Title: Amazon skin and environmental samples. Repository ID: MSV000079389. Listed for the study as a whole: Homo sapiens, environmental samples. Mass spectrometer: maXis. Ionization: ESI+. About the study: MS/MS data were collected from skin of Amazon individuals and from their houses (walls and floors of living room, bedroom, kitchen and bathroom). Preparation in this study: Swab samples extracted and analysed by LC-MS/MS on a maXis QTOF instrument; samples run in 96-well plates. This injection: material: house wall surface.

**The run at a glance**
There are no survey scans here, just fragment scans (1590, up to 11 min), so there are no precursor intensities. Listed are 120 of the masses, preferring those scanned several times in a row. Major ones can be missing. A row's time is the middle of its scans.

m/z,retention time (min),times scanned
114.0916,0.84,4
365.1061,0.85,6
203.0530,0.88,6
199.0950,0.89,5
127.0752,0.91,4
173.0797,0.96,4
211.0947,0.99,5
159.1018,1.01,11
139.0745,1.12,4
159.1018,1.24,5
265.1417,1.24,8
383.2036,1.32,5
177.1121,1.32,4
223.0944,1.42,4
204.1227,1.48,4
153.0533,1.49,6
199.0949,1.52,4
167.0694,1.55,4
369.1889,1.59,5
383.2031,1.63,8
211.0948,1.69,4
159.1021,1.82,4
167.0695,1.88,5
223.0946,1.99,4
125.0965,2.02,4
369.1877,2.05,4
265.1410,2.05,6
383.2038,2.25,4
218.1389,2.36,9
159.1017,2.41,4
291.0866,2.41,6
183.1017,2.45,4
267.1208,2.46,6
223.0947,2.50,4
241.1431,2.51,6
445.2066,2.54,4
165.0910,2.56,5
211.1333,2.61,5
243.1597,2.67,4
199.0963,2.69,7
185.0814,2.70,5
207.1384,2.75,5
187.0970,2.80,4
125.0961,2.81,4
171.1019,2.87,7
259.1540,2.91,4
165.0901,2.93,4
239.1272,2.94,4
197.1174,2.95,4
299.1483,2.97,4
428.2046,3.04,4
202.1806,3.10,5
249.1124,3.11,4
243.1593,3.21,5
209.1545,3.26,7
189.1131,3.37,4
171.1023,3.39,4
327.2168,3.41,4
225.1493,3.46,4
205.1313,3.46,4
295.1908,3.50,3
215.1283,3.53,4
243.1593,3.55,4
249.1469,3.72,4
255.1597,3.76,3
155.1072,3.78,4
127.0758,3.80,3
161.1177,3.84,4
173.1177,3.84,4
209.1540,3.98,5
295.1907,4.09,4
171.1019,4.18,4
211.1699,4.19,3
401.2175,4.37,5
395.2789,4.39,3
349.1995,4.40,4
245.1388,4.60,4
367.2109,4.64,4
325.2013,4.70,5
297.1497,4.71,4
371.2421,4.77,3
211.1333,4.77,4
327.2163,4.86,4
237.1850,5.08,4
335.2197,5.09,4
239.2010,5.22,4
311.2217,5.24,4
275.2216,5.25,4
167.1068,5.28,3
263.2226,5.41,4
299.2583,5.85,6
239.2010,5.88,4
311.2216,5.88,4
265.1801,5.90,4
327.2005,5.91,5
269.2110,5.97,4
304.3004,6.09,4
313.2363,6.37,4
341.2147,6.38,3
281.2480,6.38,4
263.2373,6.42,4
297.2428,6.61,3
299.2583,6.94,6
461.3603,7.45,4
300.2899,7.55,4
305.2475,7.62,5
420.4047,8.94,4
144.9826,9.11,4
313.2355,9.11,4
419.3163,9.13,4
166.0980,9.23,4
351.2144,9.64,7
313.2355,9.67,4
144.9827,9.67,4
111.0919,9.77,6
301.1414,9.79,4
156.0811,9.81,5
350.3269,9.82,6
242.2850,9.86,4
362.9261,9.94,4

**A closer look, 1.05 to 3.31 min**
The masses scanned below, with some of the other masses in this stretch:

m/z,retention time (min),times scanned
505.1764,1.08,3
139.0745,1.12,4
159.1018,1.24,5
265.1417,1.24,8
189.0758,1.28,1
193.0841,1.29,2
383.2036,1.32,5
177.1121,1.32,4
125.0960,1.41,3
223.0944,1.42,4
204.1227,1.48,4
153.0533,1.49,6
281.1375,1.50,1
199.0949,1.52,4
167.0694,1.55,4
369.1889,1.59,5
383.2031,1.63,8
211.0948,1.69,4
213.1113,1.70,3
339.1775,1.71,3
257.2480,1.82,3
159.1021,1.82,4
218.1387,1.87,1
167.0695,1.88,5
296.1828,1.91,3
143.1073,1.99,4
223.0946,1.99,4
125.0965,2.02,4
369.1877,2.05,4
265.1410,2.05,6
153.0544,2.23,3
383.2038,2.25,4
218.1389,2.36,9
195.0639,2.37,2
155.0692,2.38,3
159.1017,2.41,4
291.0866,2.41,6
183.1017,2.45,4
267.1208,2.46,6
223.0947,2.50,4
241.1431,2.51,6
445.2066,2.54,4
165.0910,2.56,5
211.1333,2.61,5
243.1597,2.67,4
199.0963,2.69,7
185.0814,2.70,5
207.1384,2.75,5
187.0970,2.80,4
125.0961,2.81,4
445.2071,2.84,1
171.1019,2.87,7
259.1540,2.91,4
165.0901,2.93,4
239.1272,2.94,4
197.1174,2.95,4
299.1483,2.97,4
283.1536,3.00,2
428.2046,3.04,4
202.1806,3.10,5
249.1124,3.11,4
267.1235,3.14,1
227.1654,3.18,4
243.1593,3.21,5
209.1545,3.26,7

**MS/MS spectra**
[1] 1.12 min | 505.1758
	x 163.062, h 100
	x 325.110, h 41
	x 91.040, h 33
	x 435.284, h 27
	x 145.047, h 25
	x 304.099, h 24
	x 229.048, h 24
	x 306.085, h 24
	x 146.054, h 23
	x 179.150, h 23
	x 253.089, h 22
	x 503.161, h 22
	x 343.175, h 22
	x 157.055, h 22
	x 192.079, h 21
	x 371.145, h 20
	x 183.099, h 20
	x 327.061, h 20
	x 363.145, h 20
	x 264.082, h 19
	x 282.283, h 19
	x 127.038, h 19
Neutral losses: C6H12O6 to 325.110.

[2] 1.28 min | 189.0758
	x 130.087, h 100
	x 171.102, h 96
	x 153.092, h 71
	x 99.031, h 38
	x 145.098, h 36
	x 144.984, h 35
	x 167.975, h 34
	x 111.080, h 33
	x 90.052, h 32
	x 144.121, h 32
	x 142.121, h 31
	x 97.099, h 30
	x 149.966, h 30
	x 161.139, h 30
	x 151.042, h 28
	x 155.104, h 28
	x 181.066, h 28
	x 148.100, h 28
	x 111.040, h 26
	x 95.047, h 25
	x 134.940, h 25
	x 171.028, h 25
Tentative composition C8H13O5+. The call may need more than this one scan. Some main peaks are unassigned, so the spectrum may be mixed.

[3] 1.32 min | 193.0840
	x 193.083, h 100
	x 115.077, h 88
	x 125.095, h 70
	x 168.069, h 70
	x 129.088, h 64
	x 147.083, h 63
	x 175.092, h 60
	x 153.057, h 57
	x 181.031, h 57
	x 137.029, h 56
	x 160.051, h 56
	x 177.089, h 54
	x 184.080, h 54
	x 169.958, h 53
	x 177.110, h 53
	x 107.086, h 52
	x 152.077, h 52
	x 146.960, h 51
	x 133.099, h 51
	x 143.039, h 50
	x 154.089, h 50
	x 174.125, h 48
Tentative composition C9H14NaO3+. Some main peaks are unassigned, so the spectrum may be mixed.

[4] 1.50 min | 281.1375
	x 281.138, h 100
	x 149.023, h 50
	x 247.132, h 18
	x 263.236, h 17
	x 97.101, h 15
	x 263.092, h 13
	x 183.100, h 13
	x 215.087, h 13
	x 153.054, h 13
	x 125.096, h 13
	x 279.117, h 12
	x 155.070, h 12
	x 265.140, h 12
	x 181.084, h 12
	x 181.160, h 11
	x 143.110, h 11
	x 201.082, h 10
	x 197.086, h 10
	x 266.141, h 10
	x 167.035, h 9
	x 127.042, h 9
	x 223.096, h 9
Small ions: 97.101 C7H13+.

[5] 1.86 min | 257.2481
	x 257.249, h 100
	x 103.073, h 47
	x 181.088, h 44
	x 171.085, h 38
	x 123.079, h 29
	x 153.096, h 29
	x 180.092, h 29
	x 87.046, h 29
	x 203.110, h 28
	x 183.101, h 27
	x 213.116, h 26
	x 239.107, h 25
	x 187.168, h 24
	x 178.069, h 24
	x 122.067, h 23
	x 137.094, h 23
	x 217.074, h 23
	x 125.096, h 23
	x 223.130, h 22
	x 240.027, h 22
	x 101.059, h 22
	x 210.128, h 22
Tentative composition C16H33O2+. Some main peaks are unassigned, so the spectrum may be mixed.

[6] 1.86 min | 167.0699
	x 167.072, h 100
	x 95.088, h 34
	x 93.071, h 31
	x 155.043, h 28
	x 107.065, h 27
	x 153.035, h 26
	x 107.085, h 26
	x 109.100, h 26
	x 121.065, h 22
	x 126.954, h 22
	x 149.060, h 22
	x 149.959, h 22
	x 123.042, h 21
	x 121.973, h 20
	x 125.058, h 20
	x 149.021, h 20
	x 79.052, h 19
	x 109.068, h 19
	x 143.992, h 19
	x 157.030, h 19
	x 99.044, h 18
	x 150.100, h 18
Neutral losses: H2O to 149.060, C2H2O to 125.058. Small ions: 121.065 C8H9O+, 107.085 C8H11+, 99.044 C5H7O2+.

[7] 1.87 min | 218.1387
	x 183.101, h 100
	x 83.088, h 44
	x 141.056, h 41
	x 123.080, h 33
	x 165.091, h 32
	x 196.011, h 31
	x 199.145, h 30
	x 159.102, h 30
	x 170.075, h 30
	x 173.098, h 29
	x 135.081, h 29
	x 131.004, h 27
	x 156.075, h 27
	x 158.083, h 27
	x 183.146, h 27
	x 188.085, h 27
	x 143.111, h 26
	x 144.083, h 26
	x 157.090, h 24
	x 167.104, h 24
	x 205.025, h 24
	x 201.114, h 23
Composition C10H20NO4+; not identified further. Some main peaks are unassigned, so the spectrum may be mixed.

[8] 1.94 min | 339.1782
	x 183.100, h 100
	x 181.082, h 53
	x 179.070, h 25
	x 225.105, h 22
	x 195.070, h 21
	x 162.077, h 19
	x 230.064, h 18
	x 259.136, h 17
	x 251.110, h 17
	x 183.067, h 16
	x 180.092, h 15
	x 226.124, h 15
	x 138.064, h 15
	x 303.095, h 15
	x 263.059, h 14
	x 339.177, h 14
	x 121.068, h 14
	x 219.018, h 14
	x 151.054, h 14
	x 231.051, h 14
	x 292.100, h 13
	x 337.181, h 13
Tentative composition C16H28NaO6+. Some main peaks are unassigned, so the spectrum may be mixed.

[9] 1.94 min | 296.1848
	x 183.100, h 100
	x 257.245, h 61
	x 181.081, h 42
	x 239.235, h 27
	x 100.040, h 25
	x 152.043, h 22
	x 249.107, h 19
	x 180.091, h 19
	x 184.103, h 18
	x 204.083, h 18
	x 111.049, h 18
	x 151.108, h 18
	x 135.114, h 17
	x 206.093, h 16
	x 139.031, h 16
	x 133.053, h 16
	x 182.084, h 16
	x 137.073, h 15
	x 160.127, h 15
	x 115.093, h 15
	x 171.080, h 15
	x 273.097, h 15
Small ions: 100.040 C4H6NO2+.

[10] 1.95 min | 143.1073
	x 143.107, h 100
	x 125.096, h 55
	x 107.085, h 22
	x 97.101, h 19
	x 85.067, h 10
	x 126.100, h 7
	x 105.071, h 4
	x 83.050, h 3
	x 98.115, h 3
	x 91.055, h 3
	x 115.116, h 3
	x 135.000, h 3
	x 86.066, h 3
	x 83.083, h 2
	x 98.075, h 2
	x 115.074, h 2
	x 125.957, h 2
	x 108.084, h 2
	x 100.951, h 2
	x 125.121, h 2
Ion C8H15O2+, likely [M+H]+ of C8H14O2; structure open. This scan alone may not settle the call. Estimated probability 0.92.
Candidates for C8H14O2 [M+H]+, with the chance of each: gamma-Octanolactone, CCCCC1CCC(=O)O1, p=9%; 3,6-Octanedione, CCC(=O)CCC(=O)CC, p=4%; 6-methylheptane-2,5-dione, CC(=O)CCC(=O)C(C)C, p=3%; 3-methylheptane-2,6-dione, CC(=O)CCC(C)C(C)=O, p=3%; 2,5-Octanedione, CCCC(=O)CCC(C)=O, p=3%; other, p=78%
Peaks: 83.050: C5H7O+ (C3H8O lost); 91.055: C7H7+; 97.101: C7H13+ (CH2O2 lost); 107.085: C8H11+ (2 H2O lost); 125.096: C8H13O+ (H2O lost); 143.107: C8H15O2+ (precursor)

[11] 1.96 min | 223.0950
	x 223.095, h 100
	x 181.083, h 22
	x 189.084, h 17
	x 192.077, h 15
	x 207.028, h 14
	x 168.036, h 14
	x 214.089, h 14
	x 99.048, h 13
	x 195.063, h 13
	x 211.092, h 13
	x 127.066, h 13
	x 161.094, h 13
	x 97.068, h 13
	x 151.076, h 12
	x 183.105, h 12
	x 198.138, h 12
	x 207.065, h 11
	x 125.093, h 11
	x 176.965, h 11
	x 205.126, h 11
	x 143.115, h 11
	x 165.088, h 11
Tentative composition C10H16NaO4+. This scan alone may not settle the call.

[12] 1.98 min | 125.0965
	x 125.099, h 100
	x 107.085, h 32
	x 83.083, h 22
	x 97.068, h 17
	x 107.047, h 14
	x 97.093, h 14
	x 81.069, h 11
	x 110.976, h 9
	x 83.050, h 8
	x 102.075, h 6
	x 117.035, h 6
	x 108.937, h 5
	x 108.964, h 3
Neutral losses: H2O to 107.085, C3H6 to 83.050. Small ions: 83.050 C5H7O+.

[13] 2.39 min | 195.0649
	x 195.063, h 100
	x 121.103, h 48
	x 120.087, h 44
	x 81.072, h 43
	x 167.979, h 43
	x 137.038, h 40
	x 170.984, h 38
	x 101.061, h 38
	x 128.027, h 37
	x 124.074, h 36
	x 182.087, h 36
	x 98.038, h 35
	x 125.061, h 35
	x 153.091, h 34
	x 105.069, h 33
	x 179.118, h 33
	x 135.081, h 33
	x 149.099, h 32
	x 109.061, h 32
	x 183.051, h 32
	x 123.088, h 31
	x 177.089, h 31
Possibly a dimer of the ion at 98.038. Small ions: 135.081 C9H11O+, 101.061 C5H9O2+.

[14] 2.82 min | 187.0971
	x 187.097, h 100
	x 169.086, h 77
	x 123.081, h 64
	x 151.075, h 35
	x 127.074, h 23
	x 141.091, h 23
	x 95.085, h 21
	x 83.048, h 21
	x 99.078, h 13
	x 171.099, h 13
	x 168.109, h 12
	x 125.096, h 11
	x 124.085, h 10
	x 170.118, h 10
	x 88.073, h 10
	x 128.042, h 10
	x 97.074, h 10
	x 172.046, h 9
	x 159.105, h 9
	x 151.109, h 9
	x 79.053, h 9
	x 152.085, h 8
Composition C9H15O4+; not identified further. Estimated probability 0.98.
Peaks: 79.053: C6H7+; 95.085: C7H11+ (C2H4O4 lost); 123.081: C8H11O+ (CH2O2 + H2O lost); 125.096: C8H13O+ (CH2O3 lost); 141.091: C8H13O2+ (CH2O2 lost); 151.075: C9H11O2+ (2 H2O lost); 169.086: C9H13O3+ (H2O lost); 187.097: C9H15O4+ (precursor)

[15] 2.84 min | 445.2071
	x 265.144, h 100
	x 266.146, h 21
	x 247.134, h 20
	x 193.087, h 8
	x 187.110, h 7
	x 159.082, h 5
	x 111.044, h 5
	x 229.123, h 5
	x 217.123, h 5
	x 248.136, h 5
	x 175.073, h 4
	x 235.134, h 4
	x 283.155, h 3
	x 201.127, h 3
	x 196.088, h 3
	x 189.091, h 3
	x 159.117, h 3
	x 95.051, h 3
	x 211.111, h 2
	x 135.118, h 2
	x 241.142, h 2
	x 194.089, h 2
[M+H]+ of C21H32O10; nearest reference CC(C=CC1(O)C2(C)COC1(C)CC(OC1OC(CO)C(O)C(O)C1O)C2)=CC(=O)O, or a close isomer.
Peaks: 111.044: C6H7O2+; 159.117: C12H15+; 189.091: C12H13O2+; 193.087: C11H13O3+; 201.127: C14H17O+; 211.111: C15H15O+; 217.123: C14H17O2+; 229.123: C15H17O2+; 247.134: C15H19O3+; 265.144: C15H21O4+

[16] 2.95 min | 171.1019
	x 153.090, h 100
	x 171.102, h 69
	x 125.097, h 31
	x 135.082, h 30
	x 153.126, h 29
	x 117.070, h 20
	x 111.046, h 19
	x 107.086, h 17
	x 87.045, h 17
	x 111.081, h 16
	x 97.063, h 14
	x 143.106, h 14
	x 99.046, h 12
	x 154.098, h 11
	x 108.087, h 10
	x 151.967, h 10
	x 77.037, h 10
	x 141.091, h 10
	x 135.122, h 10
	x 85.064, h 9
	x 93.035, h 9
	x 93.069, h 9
Ion C9H15O3+, likely [M+H]+ of C9H14O3; structure open. Estimated probability 0.91.
Peaks: 87.045: C4H7O2+ (C5H8O lost); 93.069: C7H9+ (C2H6O3 lost); 107.086: C8H11+ (CH2O2 + H2O lost); 111.081: C7H11O+ (C2H4O2 lost); 117.070: C9H9+ (3 H2O lost); 135.082: C9H11O+ (2 H2O lost); 141.091: C8H13O2+ (CH2O lost); 143.106: C8H15O2+ (CO lost); 153.090: C9H13O2+ (H2O lost); 171.102: C9H15O3+ (precursor)

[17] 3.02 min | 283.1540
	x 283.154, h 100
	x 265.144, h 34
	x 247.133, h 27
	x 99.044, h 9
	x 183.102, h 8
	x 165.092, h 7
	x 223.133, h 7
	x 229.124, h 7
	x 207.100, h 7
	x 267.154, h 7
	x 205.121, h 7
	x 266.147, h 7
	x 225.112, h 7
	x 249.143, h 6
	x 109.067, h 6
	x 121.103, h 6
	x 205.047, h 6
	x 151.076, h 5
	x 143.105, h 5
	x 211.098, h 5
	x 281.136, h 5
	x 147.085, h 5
Composition C15H23O5+; not identified further. Estimated probability 1.00.
Peaks: 99.044: C5H7O2+; 151.076: C9H11O2+; 183.102: C10H15O3+; 205.121: C13H17O2+ (C2H6O3 lost); 207.100: C12H15O3+ (C3H8O2 lost); 211.098: C11H15O4+ (C4H8O lost); 223.133: C13H19O3+ (C2H4O2 lost); 225.112: C12H17O4+ (C3H6O lost); 229.124: C15H17O2+ (3 H2O lost); 247.133: C15H19O3+ (2 H2O lost); 265.144: C15H21O4+ (H2O lost); 283.154: C15H23O5+ (precursor)

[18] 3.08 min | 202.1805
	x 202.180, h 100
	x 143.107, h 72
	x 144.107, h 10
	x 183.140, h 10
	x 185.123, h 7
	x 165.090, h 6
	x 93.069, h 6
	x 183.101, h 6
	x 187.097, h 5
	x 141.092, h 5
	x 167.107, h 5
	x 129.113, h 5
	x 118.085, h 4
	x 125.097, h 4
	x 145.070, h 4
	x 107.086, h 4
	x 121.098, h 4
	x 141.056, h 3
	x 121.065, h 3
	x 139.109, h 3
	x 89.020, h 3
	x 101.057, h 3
Composition C11H24NO2+; not identified further. Estimated probability 0.90.
Peaks: 93.069: C7H9+; 107.086: C8H11+; 125.097: C8H13O+; 143.107: C8H15O2+ (C3H9N lost); 202.180: C11H24NO2+ (precursor)

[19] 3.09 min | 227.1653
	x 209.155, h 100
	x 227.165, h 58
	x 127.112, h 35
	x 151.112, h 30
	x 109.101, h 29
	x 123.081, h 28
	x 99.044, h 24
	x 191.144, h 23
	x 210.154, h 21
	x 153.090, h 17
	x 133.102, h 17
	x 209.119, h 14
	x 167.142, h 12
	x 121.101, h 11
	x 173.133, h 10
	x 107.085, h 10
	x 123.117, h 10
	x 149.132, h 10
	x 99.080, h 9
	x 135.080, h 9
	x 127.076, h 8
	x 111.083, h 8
Composition C13H23O3+; not identified further. Estimated probability 1.00.
Peaks: 99.044: C5H7O2+; 99.080: C6H11O+; 107.085: C8H11+; 109.101: C8H13+; 121.101: C9H13+; 123.081: C8H11O+; 123.117: C9H15+; 127.076: C7H11O2+; 127.112: C8H15O+; 149.132: C11H17+ (C2H6O3 lost); 151.112: C10H15O+ (C3H8O2 lost); 153.090: C9H13O2+ (C4H10O lost); 167.142: C11H19O+ (C2H4O2 lost); 173.133: C13H17+ (3 H2O lost); 191.144: C13H19O+ (2 H2O lost); 209.155: C13H21O2+ (H2O lost); 227.165: C13H23O3+ (precursor)

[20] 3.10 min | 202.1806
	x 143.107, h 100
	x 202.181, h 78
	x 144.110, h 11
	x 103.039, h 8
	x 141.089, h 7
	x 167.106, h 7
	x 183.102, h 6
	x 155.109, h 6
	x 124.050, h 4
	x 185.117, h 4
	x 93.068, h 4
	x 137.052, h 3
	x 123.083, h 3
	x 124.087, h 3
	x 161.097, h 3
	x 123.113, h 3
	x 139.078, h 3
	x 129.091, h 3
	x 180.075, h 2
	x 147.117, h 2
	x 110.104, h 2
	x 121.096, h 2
Composition C11H24NO2+; not identified further. Estimated probability 0.90.
Peaks: 143.107: C8H15O2+ (C3H9N lost); 202.181: C11H24NO2+ (precursor)

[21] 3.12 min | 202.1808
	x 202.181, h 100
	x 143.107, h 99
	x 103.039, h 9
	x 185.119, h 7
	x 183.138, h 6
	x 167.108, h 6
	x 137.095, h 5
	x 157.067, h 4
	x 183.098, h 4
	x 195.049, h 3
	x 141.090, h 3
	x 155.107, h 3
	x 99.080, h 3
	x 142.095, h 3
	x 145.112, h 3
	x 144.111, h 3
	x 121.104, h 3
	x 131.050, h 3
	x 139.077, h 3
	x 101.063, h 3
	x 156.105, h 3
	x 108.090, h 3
Composition C11H24NO2+; not identified further. Estimated probability 0.94.
Peaks: 143.107: C8H15O2+ (C3H9N lost); 202.181: C11H24NO2+ (precursor)

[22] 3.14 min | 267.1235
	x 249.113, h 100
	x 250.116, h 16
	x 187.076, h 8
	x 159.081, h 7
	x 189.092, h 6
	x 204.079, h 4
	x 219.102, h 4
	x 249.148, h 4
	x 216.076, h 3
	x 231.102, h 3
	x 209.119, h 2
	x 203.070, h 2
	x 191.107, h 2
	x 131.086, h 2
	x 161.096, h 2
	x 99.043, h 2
Ion C14H19O5+, likely [M+H]+ of C14H18O5; structure open. Estimated probability 0.94.
Peaks: 159.081: C11H11O+; 187.076: C12H11O2+; 189.092: C12H13O2+ (C2H6O3 lost); 219.102: C13H15O3+ (CH4O2 lost); 249.113: C14H17O4+ (H2O lost)

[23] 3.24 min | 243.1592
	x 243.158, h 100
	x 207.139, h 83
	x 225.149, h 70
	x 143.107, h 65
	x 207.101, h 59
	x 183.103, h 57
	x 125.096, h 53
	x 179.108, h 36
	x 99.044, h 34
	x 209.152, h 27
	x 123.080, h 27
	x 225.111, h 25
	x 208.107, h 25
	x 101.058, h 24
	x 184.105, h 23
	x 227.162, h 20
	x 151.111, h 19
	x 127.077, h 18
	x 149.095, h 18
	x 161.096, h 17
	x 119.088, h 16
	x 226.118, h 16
Ion C13H23O4+, likely [M+H]+ of C13H22O4; structure open. Estimated probability 0.83.
Candidates for C13H22O4 [M+H]+, with the chance of each: CC1(C)OC2(C)CCC1(O)OC21CCCCO1, p=6%; CC12CCC3(OO1)C(C)(C)CCC(O)C3(C)O2, p=6%; other, p=88%
Peaks: 99.044: C5H7O2+; 123.080: C8H11O+; 125.096: C8H13O+; 143.107: C8H15O2+; 151.111: C10H15O+ (C3H8O3 lost); 161.096: C11H13O+; 179.108: C11H15O2+; 183.103: C10H15O3+ (C3H8O lost); 207.139: C13H19O2+ (2 H2O lost); 225.149: C13H21O3+ (H2O lost); 243.158: C13H23O4+ (precursor)

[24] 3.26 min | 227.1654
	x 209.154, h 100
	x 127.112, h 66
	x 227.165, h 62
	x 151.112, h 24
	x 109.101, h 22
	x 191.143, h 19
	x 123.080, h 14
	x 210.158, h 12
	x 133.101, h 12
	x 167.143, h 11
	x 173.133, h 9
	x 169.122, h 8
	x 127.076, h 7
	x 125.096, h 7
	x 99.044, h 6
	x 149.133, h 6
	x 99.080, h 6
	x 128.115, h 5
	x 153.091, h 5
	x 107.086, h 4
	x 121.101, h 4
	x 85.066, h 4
Composition C13H23O3+; not identified further. Estimated probability 1.00.
Peaks: 99.044: C5H7O2+; 99.080: C6H11O+; 107.086: C8H11+; 109.101: C8H13+; 123.080: C8H11O+; 125.096: C8H13O+; 127.076: C7H11O2+; 127.112: C8H15O+; 133.101: C10H13+; 149.133: C11H17+ (C2H6O3 lost); 151.112: C10H15O+ (C3H8O2 lost); 153.091: C9H13O2+ (C4H10O lost); 167.143: C11H19O+ (C2H4O2 lost); 169.122: C10H17O2+ (C3H6O lost); 173.133: C13H17+ (3 H2O lost); 191.143: C13H19O+ (2 H2O lost); 209.154: C13H21O2+ (H2O lost); 227.165: C13H23O3+ (precursor)

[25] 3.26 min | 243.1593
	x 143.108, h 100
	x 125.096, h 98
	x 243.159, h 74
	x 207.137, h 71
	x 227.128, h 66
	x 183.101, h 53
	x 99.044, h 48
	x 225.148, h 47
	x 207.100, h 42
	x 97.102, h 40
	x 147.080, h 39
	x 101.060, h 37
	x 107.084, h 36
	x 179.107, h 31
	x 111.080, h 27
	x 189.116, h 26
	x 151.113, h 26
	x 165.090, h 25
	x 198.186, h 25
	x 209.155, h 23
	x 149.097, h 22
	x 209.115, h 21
Ion C13H23O4+, likely [M+H]+ of C13H22O4; structure open. Estimated probability 0.83.
Peaks: 97.102: C7H13+; 99.044: C5H7O2+; 101.060: C5H9O2+; 107.084: C8H11+; 111.080: C7H11O+; 125.096: C8H13O+; 143.108: C8H15O2+; 147.080: C10H11O+; 149.097: C10H13O+; 165.090: C10H13O2+; 179.107: C11H15O2+; 183.101: C10H15O3+ (C3H8O lost); 207.137: C13H19O2+ (2 H2O lost); 225.148: C13H21O3+ (H2O lost); 227.128: C12H19O4+ (CH4 lost); 243.159: C13H23O4+ (precursor)

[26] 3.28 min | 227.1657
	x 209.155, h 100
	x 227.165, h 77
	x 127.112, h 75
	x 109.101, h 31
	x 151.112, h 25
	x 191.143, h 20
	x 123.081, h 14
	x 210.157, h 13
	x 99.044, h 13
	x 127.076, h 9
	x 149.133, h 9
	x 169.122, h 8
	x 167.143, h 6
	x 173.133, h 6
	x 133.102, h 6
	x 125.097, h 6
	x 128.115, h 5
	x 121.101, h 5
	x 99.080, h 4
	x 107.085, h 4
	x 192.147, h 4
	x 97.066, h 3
Composition C13H23O3+; not identified further. Estimated probability 1.00.
Peaks: 99.044: C5H7O2+; 99.080: C6H11O+; 107.085: C8H11+; 109.101: C8H13+; 121.101: C9H13+; 123.081: C8H11O+; 125.097: C8H13O+; 127.076: C7H11O2+; 127.112: C8H15O+; 133.102: C10H13+; 149.133: C11H17+ (C2H6O3 lost); 151.112: C10H15O+ (C3H8O2 lost); 167.143: C11H19O+ (C2H4O2 lost); 169.122: C10H17O2+ (C3H6O lost); 173.133: C13H17+ (3 H2O lost); 191.143: C13H19O+ (2 H2O lost); 209.155: C13H21O2+ (H2O lost); 227.165: C13H23O3+ (precursor)

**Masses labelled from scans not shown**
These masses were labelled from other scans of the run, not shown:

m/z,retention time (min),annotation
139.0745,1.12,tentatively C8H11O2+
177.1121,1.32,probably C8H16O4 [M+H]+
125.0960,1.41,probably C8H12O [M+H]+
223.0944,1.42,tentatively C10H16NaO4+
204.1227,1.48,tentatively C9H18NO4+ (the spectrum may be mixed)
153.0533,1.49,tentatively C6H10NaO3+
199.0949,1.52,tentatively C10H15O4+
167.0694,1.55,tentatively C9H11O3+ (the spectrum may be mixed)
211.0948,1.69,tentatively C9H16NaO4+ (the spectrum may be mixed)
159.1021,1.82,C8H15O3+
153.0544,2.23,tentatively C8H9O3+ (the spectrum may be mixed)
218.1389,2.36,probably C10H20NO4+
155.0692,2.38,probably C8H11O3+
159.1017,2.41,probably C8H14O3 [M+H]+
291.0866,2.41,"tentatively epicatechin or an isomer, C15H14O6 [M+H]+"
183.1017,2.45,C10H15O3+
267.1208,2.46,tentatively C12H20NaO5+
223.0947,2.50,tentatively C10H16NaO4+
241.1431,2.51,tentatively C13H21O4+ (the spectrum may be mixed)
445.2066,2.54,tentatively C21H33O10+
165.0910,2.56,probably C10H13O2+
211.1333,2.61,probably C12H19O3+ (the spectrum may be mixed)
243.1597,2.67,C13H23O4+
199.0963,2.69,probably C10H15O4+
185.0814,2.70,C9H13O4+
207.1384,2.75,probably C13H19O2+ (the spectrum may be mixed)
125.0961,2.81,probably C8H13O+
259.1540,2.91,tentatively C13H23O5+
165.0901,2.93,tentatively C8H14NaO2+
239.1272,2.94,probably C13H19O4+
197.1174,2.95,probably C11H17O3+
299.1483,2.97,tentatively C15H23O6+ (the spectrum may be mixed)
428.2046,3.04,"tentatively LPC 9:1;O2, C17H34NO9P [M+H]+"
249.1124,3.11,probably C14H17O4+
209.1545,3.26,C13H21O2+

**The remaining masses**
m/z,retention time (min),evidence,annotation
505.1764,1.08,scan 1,unassigned
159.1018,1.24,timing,probably [M+H-H2O]+ of the molecule that gives 177.1121 (C8H16O4)
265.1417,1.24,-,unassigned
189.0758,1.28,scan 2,tentatively C8H13O5+ (the spectrum may be mixed)
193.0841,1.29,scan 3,tentatively C9H14NaO3+ (the spectrum may be mixed)
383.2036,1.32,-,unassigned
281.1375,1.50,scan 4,unassigned
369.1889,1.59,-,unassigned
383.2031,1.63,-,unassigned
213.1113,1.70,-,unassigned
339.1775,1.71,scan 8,tentatively C16H28NaO6+ (the spectrum may be mixed)
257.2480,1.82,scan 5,tentatively C16H33O2+ (the spectrum may be mixed)
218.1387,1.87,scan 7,probably C10H20NO4+ (the spectrum may be mixed)
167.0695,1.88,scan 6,unassigned
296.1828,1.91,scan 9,unassigned
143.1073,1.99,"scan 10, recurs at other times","probably C8H14O2 [M+H]+ (perhaps background, or a peak's tail)"
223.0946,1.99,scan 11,tentatively C10H16NaO4+
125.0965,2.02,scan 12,unassigned
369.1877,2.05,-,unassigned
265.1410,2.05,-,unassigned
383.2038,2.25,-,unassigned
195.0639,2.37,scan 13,unassigned
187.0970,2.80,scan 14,C9H15O4+
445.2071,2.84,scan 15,"tentatively CC(C=CC1(O)C2(C)COC1(C)CC(OC1OC(CO)C(O)C(O)C1O)C2)=CC(=O)O or an isomer, C21H32O10 [M+H]+"
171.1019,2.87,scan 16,probably C9H14O3 [M+H]+
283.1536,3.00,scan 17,C15H23O5+
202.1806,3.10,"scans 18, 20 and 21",C11H24NO2+
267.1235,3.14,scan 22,probably C14H18O5 [M+H]+
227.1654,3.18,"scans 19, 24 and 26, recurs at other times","C13H23O3+ (perhaps background, or a peak's tail)"
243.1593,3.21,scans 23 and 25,probably C13H22O4 [M+H]+

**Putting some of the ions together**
- At 1.32 min, 2 masses probably come from one molecule, C8H16O4: 177.1121 [M+H]+ and 159.1018 [M+H-H2O]+.